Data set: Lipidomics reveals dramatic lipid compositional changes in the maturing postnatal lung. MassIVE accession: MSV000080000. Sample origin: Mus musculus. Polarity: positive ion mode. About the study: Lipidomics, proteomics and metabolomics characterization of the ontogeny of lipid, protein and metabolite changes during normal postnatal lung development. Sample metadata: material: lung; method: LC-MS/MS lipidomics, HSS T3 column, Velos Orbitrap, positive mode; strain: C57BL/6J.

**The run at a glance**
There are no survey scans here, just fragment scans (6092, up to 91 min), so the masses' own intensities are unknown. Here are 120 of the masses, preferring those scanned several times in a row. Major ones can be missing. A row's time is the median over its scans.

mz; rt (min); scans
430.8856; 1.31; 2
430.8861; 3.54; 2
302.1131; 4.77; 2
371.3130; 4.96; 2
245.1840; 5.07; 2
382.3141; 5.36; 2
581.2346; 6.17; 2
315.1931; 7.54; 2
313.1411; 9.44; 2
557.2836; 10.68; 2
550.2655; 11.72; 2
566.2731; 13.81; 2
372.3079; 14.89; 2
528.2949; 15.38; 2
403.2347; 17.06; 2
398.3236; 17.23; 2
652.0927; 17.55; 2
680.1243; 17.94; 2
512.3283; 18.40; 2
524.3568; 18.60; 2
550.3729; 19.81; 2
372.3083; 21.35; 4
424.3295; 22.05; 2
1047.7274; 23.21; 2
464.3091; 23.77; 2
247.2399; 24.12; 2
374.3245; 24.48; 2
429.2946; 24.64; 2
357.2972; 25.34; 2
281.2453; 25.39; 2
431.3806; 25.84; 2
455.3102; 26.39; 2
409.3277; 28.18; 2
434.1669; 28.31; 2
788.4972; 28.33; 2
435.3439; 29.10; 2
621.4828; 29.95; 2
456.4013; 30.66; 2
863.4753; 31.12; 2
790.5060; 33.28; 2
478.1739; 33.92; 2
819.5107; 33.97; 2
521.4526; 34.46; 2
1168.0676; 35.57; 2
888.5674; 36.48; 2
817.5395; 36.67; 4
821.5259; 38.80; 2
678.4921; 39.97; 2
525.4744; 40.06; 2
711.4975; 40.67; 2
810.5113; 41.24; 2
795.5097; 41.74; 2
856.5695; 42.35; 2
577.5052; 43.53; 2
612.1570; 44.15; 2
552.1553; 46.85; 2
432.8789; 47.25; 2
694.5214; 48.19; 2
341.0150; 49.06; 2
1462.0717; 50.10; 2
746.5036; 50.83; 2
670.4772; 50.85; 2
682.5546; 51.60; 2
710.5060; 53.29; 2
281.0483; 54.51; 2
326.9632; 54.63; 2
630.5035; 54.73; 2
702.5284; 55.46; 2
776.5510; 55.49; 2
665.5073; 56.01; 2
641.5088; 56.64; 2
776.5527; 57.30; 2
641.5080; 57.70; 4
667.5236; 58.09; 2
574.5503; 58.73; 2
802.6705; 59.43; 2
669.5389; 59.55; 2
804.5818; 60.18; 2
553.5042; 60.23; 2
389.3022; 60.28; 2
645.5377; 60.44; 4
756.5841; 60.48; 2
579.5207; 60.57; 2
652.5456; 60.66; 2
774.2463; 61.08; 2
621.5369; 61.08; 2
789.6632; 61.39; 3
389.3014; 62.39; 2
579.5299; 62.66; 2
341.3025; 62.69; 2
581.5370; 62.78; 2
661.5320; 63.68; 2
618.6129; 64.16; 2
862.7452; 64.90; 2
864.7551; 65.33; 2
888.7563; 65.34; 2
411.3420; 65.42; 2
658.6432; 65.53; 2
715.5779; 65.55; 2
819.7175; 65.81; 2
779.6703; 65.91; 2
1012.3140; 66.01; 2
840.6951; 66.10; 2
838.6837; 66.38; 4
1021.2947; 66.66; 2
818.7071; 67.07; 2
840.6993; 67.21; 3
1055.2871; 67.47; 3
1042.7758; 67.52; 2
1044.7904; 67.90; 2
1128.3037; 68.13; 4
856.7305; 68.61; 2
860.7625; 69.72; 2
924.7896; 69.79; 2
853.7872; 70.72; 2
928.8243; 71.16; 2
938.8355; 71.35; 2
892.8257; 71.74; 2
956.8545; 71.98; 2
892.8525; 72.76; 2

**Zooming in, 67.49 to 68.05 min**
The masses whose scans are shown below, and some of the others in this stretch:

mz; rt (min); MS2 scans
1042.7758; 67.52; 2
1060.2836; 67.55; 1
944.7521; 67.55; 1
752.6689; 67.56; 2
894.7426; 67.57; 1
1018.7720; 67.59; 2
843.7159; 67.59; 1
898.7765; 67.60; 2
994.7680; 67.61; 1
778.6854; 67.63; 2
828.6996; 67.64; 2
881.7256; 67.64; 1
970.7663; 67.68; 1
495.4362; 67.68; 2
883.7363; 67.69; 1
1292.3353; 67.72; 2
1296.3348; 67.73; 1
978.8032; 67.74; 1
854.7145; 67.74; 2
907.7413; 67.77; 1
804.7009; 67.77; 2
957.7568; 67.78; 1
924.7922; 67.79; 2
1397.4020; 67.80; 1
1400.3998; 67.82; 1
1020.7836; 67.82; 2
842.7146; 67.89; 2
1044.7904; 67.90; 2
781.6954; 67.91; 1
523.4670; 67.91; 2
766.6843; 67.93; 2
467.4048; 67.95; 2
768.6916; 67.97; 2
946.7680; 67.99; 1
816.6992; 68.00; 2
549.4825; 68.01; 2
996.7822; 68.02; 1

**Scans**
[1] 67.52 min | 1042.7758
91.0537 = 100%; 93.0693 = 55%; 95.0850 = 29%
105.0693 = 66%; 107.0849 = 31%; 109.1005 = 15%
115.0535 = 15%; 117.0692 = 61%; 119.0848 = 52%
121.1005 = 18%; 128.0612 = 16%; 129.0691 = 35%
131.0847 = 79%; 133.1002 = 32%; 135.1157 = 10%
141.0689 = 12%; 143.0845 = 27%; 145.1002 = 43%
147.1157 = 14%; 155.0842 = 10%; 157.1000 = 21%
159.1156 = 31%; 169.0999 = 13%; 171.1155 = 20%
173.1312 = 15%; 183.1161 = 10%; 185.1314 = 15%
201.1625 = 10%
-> C69H104NO6+; most likely C69H100O6 as [M+NH4]+. No structure assigned. (p = 0.85). Class: Glycerolipids.
Fragment ions: 201.1625 C15H21+ | 185.1314 C14H17+ | 183.1161 C14H15+ | 173.1312 C13H17+ | 171.1155 C13H15+ | 169.0999 C13H13+ | 159.1156 C12H15+ | 157.1000 C12H13+ | 155.0842 C12H11+ | 147.1157 C11H15+ | 145.1002 C11H13+ | 143.0845 C11H11+ | 141.0689 C11H9+ | 135.1157 C10H15+ | 133.1002 C10H13+ | 131.0847 C10H11+ | 129.0691 C10H9+ | 128.0612 C10H8+• | 121.1005 C9H13+ | 119.0848 C9H11+ | 117.0692 C9H9+ | 115.0535 C9H7+ | 109.1005 C8H13+ | 107.0849 C8H11+ | 105.0693 C8H9+ | 95.0850 C7H11+ | 93.0693 C7H9+ | 91.0537 C7H7+

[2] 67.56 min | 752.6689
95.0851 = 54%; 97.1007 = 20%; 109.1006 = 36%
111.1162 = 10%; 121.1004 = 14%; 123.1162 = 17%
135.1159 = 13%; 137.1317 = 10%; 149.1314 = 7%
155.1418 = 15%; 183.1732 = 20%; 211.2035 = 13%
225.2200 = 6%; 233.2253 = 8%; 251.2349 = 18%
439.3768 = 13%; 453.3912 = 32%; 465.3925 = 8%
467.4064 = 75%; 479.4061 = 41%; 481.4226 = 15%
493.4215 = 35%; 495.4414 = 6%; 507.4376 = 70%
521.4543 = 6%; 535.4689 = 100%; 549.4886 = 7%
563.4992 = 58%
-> triacylglycerol; TG 43:1; C46H86O6; [M+NH4]+.
Fragment ions: 563.4992 C36H67O4+ | 535.4689 C34H63O4+ | 521.4543 C33H61O4+ | 507.4376 C32H59O4+ | 493.4215 C31H57O4+ | 481.4226 C30H57O4+ | 479.4061 C30H55O4+ | 467.4064 C29H55O4+ | 465.3925 C29H53O4+ | 453.3912 C28H53O4+ | 439.3768 C27H51O4+ | 251.2349 C17H31O+ | 233.2253 C17H29+ | 225.2200 C15H29O+ | 211.2035 C14H27O+ | 183.1732 C12H23O+ | 155.1418 C10H19O+ | 149.1314 C11H17+ | 137.1317 C10H17+ | 135.1159 C10H15+ | 123.1162 C9H15+ | 121.1004 C9H13+ | 111.1162 C8H15+ | 109.1006 C8H13+ | 97.1007 C7H13+ | 95.0851 C7H11+

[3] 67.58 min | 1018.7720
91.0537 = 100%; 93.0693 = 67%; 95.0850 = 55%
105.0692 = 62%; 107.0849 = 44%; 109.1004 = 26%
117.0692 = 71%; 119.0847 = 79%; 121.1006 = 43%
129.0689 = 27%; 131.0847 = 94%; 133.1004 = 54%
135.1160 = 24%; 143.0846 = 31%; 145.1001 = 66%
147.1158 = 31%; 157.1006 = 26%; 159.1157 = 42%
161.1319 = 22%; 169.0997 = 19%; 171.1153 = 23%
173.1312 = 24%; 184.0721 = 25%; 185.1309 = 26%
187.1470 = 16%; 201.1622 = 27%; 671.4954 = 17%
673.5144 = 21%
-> C67H104NO6+; most likely C67H100O6 as [M+NH4]+. No structure assigned. (p = 0.96). Class: Glycerolipids.
Fragment ions: 673.5144 C45H69O4+ | 201.1622 C15H21+ | 187.1470 C14H19+ | 185.1309 C14H17+ | 173.1312 C13H17+ | 171.1153 C13H15+ | 169.0997 C13H13+ | 161.1319 C12H17+ | 159.1157 C12H15+ | 157.1006 C12H13+ | 147.1158 C11H15+ | 145.1001 C11H13+ | 143.0846 C11H11+ | 135.1160 C10H15+ | 133.1004 C10H13+ | 131.0847 C10H11+ | 129.0689 C10H9+ | 121.1006 C9H13+ | 119.0847 C9H11+ | 117.0692 C9H9+ | 109.1004 C8H13+ | 107.0849 C8H11+ | 105.0692 C8H9+ | 95.0850 C7H11+ | 93.0693 C7H9+ | 91.0537 C7H7+

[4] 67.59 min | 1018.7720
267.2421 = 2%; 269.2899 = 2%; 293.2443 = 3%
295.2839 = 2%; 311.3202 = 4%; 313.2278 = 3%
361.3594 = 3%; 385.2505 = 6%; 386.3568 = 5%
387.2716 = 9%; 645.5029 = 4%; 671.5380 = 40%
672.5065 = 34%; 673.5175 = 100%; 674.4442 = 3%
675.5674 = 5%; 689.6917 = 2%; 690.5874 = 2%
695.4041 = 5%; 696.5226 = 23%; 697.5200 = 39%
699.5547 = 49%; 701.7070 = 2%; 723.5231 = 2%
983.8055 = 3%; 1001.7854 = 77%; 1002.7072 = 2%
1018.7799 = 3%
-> Composition C67H104NO6+; not identified further. This scan alone may not settle the call. (p = 0.96).
Fragment ions: 1018.7799 precursor | 697.5200 C50H67NO+• | 696.5226 C51H68O+• | 675.5674 C46H75O3+ | 672.5065 C45H68O4+• | 671.5380 C46H71O3+ | 645.5029 C40H69O6+ | 387.2716 C21H39O6+ | 385.2505 C28H33O+

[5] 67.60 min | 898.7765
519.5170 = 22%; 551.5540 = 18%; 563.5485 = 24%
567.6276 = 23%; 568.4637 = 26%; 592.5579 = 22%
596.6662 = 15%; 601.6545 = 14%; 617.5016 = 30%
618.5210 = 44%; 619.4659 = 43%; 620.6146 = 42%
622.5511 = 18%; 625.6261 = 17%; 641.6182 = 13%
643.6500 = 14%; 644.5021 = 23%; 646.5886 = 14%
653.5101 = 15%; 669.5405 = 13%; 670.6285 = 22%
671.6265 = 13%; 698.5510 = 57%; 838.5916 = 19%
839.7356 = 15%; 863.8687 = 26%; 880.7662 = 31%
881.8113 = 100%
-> Best ion formula, uncertain: C57H104NO6+.

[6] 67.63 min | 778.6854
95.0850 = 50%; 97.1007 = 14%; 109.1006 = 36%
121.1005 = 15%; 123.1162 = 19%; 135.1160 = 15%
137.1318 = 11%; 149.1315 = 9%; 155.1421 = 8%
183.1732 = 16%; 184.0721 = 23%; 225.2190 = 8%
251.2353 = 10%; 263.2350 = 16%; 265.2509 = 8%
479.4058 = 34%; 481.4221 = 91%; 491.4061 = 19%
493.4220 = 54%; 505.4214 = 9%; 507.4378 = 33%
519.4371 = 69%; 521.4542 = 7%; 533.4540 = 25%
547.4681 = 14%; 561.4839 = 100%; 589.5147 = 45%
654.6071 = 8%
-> [M+NH4]+ of TG 45:2, C48H88O6 (rule-based lipid annotation). Only the total of carbons and double bonds is known.
Fragment ions: 589.5147 C38H69O4+ | 561.4839 C36H65O4+ | 547.4681 C35H63O4+ | 533.4540 C34H61O4+ | 521.4542 C33H61O4+ | 519.4371 C33H59O4+ | 507.4378 C32H59O4+ | 505.4214 C32H57O4+ | 493.4220 C31H57O4+ | 491.4061 C31H55O4+ | 481.4221 C30H57O4+ | 479.4058 C30H55O4+ | 265.2509 C18H33O+ | 263.2350 C18H31O+ | 251.2353 C17H31O+ | 225.2190 C15H29O+ | 183.1732 C12H23O+ | 155.1421 C10H19O+ | 149.1315 C11H17+ | 137.1318 C10H17+ | 135.1160 C10H15+ | 123.1162 C9H15+ | 121.1005 C9H13+ | 109.1006 C8H13+ | 97.1007 C7H13+ | 95.0850 C7H11+

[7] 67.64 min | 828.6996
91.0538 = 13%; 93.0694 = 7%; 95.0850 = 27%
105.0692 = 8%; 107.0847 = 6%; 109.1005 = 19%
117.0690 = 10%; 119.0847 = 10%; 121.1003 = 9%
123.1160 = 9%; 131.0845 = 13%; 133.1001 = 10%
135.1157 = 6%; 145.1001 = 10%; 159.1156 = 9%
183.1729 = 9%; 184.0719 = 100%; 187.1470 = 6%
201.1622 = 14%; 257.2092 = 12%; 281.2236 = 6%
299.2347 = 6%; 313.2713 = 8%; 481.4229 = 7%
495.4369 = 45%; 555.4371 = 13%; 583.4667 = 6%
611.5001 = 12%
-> [M+NH4]+ of TG 49:5, C52H90O6 (rule-based lipid annotation).
Fragment ions: 611.5001 C40H67O4+ | 583.4667 C38H63O4+ | 555.4371 C36H59O4+ | 495.4369 C31H59O4+ | 481.4229 C30H57O4+ | 313.2713 C19H37O3+ | 299.2347 C21H31O+ | 281.2236 C21H29+ | 257.2092 C15H29O3+ | 201.1622 C15H21+ | 187.1470 C14H19+ | 183.1729 C12H23O+ | 159.1156 C12H15+ | 145.1001 C11H13+ | 135.1157 C10H15+ | 133.1001 C10H13+ | 131.0845 C10H11+ | 123.1160 C9H15+ | 121.1003 C9H13+ | 119.0847 C9H11+ | 117.0690 C9H9+ | 109.1005 C8H13+ | 107.0847 C8H11+ | 105.0692 C8H9+ | 95.0850 C7H11+ | 93.0694 C7H9+ | 91.0538 C7H7+

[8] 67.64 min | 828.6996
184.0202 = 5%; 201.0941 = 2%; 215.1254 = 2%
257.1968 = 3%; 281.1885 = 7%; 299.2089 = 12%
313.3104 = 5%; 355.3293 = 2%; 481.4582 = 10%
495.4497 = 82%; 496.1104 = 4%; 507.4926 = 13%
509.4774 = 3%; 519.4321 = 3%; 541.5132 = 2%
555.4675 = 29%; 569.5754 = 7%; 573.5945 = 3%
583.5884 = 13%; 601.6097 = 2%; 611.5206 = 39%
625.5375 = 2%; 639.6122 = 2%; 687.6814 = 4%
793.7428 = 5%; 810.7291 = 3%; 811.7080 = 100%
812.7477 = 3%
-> Composition C52H94NO6+; not identified further. This scan alone may not settle the call.

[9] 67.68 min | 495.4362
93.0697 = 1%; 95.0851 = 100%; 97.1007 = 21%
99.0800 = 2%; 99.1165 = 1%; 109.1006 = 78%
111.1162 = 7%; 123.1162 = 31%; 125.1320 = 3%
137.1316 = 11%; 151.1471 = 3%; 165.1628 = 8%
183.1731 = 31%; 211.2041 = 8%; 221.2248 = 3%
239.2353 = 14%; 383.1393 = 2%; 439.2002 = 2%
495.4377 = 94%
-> Composition C31H59O4+; not identified further. (p = 0.98).
Fragment ions: 495.4377 precursor | 239.2353 C16H31O+ | 211.2041 C14H27O+ | 183.1731 C12H23O+ | 165.1628 C12H21+ | 137.1316 C10H17+ | 123.1162 C9H15+ | 111.1162 C8H15+ | 109.1006 C8H13+ | 97.1007 C7H13+ | 95.0851 C7H11+

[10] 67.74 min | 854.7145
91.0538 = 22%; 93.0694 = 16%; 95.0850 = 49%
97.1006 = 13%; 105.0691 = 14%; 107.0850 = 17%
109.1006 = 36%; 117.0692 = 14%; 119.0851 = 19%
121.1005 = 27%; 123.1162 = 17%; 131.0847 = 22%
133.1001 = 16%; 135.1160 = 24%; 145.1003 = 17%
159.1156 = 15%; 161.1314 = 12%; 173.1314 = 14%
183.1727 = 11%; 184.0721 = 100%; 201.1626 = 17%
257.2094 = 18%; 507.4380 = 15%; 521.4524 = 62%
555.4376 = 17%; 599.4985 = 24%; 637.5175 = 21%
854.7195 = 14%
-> Level 3: TG 51:6 | C54H92O6 | [M+NH4]+.
Fragment ions: 854.7195 precursor | 637.5175 C42H69O4+ | 599.4985 C39H67O4+ | 555.4376 C36H59O4+ | 521.4524 C33H61O4+ | 507.4380 C32H59O4+ | 257.2094 C15H29O3+ | 201.1626 C15H21+ | 183.1727 C12H23O+ | 173.1314 C13H17+ | 161.1314 C12H17+ | 159.1156 C12H15+ | 145.1003 C11H13+ | 135.1160 C10H15+ | 133.1001 C10H13+ | 131.0847 C10H11+ | 123.1162 C9H15+ | 121.1005 C9H13+ | 119.0851 C9H11+ | 117.0692 C9H9+ | 109.1006 C8H13+ | 107.0850 C8H11+ | 105.0691 C8H9+ | 97.1006 C7H13+ | 95.0850 C7H11+ | 93.0694 C7H9+ | 91.0538 C7H7+

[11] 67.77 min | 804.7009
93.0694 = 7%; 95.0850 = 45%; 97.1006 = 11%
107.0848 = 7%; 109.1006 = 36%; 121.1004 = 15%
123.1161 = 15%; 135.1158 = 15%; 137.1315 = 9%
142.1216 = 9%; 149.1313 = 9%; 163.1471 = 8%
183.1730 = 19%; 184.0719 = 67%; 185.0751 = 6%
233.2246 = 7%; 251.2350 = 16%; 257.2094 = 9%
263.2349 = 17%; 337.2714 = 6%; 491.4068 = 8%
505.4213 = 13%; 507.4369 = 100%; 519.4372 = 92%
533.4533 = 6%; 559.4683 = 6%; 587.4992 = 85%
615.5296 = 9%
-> [M+NH4]+ of TG 47:3, C50H90O6 (rule-based lipid annotation).
Fragment ions: 615.5296 C40H71O4+ | 587.4992 C38H67O4+ | 559.4683 C36H63O4+ | 533.4533 C34H61O4+ | 519.4372 C33H59O4+ | 507.4369 C32H59O4+ | 505.4213 C32H57O4+ | 491.4068 C31H55O4+ | 337.2714 C21H37O3+ | 263.2349 C18H31O+ | 257.2094 C15H29O3+ | 251.2350 C17H31O+ | 233.2246 C17H29+ | 183.1730 C12H23O+ | 163.1471 C12H19+ | 149.1313 C11H17+ | 142.1216 C8H16NO+ | 137.1315 C10H17+ | 135.1158 C10H15+ | 123.1161 C9H15+ | 121.1004 C9H13+ | 109.1006 C8H13+ | 107.0848 C8H11+ | 97.1006 C7H13+ | 95.0850 C7H11+ | 93.0694 C7H9+

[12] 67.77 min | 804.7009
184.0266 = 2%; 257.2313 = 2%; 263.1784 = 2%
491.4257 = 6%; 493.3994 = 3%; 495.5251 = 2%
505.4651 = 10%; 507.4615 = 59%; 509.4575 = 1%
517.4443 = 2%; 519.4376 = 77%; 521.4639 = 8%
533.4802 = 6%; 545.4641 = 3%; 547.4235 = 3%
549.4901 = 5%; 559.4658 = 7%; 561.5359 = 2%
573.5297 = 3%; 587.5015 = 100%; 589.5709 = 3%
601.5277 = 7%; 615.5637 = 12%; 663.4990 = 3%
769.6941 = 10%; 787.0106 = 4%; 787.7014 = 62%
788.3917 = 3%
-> Composition C50H94NO6+; not identified further. (p = 0.98).
Fragment ions: 787.7014 C50H93NO5+• | 587.5015 C38H67O4+ | 519.4376 C33H59O4+ | 491.4257 C28H59O6+

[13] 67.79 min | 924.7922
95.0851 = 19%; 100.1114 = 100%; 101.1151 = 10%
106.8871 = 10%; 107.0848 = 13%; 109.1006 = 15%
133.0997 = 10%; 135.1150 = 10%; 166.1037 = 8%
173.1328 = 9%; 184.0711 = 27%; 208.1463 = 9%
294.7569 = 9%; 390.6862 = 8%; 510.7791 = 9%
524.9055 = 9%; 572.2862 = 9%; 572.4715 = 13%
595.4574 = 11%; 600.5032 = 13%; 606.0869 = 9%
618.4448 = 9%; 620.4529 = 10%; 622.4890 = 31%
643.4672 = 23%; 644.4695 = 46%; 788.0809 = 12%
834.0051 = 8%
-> Composition C59H106NO6+; not identified further. (p = 0.96).
Fragment ions: 595.4574 C38H61NO4+• | 133.0997 C10H13+ | 109.1006 C8H13+ | 107.0848 C8H11+ | 95.0851 C7H11+

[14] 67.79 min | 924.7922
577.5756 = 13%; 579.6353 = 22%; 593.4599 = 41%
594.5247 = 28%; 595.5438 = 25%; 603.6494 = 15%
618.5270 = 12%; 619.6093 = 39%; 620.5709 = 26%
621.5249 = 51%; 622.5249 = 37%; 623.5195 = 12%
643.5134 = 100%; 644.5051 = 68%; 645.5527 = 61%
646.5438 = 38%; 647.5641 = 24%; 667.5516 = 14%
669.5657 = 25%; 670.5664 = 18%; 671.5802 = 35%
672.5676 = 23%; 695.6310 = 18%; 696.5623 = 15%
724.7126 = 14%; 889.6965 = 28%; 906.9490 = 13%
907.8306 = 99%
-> Best ion formula, uncertain: C59H106NO6+.

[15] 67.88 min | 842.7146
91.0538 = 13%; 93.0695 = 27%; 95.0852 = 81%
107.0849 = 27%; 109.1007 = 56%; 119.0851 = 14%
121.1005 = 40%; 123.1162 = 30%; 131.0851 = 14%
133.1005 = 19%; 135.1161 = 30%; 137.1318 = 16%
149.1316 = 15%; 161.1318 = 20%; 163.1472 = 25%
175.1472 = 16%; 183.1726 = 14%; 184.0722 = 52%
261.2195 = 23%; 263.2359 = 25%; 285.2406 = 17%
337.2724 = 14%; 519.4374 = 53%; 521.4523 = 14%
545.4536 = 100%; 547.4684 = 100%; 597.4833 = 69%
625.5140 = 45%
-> Level 3: TG 50:5 | C53H92O6 | [M+NH4]+.
Fragment ions: 625.5140 C41H69O4+ | 597.4833 C39H65O4+ | 547.4684 C35H63O4+ | 545.4536 C35H61O4+ | 521.4523 C33H61O4+ | 519.4374 C33H59O4+ | 337.2724 C21H37O3+ | 285.2406 C17H33O3+ | 263.2359 C18H31O+ | 261.2195 C18H29O+ | 183.1726 C12H23O+ | 175.1472 C13H19+ | 163.1472 C12H19+ | 161.1318 C12H17+ | 149.1316 C11H17+ | 137.1318 C10H17+ | 135.1161 C10H15+ | 133.1005 C10H13+ | 131.0851 C10H11+ | 123.1162 C9H15+ | 121.1005 C9H13+ | 119.0851 C9H11+ | 109.1007 C8H13+ | 107.0849 C8H11+ | 95.0852 C7H11+ | 93.0695 C7H9+ | 91.0538 C7H7+

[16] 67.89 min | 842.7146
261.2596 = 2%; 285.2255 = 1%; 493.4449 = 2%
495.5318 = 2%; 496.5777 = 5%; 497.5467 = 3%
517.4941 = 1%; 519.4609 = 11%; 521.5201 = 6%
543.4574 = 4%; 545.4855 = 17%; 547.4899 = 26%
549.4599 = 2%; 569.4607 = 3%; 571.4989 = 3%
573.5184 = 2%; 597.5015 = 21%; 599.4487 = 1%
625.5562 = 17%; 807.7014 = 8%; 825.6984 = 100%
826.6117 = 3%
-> Composition C53H96NO6+; not identified further.

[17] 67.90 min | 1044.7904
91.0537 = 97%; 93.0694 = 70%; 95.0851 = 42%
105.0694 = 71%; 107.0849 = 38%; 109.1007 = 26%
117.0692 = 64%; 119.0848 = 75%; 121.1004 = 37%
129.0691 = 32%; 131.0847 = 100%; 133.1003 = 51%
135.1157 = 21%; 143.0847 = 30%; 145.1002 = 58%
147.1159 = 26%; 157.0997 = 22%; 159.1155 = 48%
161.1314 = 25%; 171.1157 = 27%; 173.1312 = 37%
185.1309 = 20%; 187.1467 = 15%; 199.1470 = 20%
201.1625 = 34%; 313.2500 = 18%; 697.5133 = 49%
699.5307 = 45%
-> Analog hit: TG 60:12 | [M+NH4]+ | delta +76.0313 | +C6H4. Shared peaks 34, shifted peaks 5. So [M+NH4]+ of C69H102O6.
Fragment ions: 697.5133 C47H69O4+ | 201.1625 C15H21+ | 199.1470 C15H19+ | 187.1467 C14H19+ | 185.1309 C14H17+ | 173.1312 C13H17+ | 171.1157 C13H15+ | 161.1314 C12H17+ | 159.1155 C12H15+ | 157.0997 C12H13+ | 147.1159 C11H15+ | 145.1002 C11H13+ | 143.0847 C11H11+ | 135.1157 C10H15+ | 133.1003 C10H13+ | 131.0847 C10H11+ | 129.0691 C10H9+ | 121.1004 C9H13+ | 119.0848 C9H11+ | 117.0692 C9H9+ | 109.1007 C8H13+ | 107.0849 C8H11+ | 105.0694 C8H9+ | 95.0851 C7H11+ | 93.0694 C7H9+ | 91.0537 C7H7+

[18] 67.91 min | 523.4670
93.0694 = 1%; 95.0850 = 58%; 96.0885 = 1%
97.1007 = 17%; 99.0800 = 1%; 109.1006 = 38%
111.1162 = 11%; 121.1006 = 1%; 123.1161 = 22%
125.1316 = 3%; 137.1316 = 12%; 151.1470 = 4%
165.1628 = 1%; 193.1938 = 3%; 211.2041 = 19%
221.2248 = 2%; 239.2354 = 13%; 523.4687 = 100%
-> Composition C33H63O4+; not identified further. (p = 0.96).
Fragment ions: 523.4687 precursor | 239.2354 C16H31O+ | 221.2248 C16H29+ | 211.2041 C14H27O+ | 193.1938 C14H25+ | 151.1470 C11H19+ | 137.1316 C10H17+ | 125.1316 C9H17+ | 123.1161 C9H15+ | 111.1162 C8H15+ | 109.1006 C8H13+ | 97.1007 C7H13+ | 95.0850 C7H11+

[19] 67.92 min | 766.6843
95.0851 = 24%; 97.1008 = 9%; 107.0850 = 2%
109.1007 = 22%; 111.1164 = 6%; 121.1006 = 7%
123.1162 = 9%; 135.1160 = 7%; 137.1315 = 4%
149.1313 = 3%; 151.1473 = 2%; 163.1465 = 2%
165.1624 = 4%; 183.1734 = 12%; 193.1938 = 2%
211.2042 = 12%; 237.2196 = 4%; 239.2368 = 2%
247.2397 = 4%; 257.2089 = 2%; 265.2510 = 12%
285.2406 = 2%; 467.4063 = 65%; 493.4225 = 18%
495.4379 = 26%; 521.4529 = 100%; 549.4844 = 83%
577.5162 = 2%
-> Lipid: TG 44:1 (C47H88O6, [M+NH4]+). Only the total of carbons and double bonds is known.
Fragment ions: 549.4844 C35H65O4+ | 521.4529 C33H61O4+ | 495.4379 C31H59O4+ | 493.4225 C31H57O4+ | 467.4063 C29H55O4+ | 265.2510 C18H33O+ | 237.2196 C16H29O+ | 211.2042 C14H27O+ | 183.1734 C12H23O+ | 165.1624 C12H21+ | 135.1160 C10H15+ | 123.1162 C9H15+ | 121.1006 C9H13+ | 111.1164 C8H15+ | 109.1007 C8H13+ | 97.1008 C7H13+ | 95.0851 C7H11+

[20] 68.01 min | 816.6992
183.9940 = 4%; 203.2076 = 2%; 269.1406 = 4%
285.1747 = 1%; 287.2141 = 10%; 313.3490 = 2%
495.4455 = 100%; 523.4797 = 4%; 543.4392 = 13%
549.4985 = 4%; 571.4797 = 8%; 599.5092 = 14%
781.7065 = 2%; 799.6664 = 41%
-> Composition C51H94NO6+; not identified further.

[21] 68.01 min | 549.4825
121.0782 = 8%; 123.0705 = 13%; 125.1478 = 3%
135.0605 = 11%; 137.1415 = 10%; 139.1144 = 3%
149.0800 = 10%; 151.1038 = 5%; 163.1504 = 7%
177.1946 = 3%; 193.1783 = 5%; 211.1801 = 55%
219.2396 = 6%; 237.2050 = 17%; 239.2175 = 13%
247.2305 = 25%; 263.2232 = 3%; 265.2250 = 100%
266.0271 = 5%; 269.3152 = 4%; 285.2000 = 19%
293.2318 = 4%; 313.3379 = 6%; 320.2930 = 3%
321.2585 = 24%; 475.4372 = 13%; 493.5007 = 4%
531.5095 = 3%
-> Composition C35H65O4+; not identified further. This scan alone may not settle the call. Some main peaks are unassigned, so the spectrum may be mixed.

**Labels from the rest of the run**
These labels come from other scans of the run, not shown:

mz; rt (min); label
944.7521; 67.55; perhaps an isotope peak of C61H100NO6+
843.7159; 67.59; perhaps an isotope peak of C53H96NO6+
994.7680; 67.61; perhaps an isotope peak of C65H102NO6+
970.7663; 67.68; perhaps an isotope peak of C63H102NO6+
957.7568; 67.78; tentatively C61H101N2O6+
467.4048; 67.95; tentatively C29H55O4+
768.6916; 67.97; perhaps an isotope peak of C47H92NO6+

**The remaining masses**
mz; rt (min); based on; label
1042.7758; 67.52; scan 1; probably C69H100O6 [M+NH4]+
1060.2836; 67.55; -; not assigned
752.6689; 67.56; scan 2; TG 43:1, C46H86O6 [M+NH4]+
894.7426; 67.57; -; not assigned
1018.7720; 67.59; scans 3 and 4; probably C67H100O6 [M+NH4]+
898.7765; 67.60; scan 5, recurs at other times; tentatively C57H104NO6+ (perhaps background, or a peak's tail)
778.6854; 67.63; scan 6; TG 45:2, C48H88O6 [M+NH4]+
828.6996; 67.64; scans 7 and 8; TG 49:5, C52H90O6 [M+NH4]+
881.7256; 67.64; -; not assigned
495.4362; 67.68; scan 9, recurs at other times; C31H59O4+ (perhaps background, or a peak's tail)
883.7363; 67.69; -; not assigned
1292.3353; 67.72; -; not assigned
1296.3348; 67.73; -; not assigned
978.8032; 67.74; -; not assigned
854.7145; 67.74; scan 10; TG 51:6, C54H92O6 [M+NH4]+
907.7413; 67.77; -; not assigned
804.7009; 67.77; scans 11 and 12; TG 47:3, C50H90O6 [M+NH4]+
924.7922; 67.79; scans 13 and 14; C59H106NO6+
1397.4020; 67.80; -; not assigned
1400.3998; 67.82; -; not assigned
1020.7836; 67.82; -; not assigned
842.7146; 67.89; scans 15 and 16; TG 50:5, C53H92O6 [M+NH4]+
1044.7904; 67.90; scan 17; probably C69H102O6 [M+NH4]+
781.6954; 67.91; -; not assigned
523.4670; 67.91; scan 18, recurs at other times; C33H63O4+ (perhaps background, or a peak's tail)
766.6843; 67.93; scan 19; TG 44:1, C47H88O6 [M+NH4]+
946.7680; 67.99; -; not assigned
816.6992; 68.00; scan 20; probably C51H94NO6+
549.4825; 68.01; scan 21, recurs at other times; probably C35H65O4+ (the spectrum may be mixed) (perhaps background, or a peak's tail)
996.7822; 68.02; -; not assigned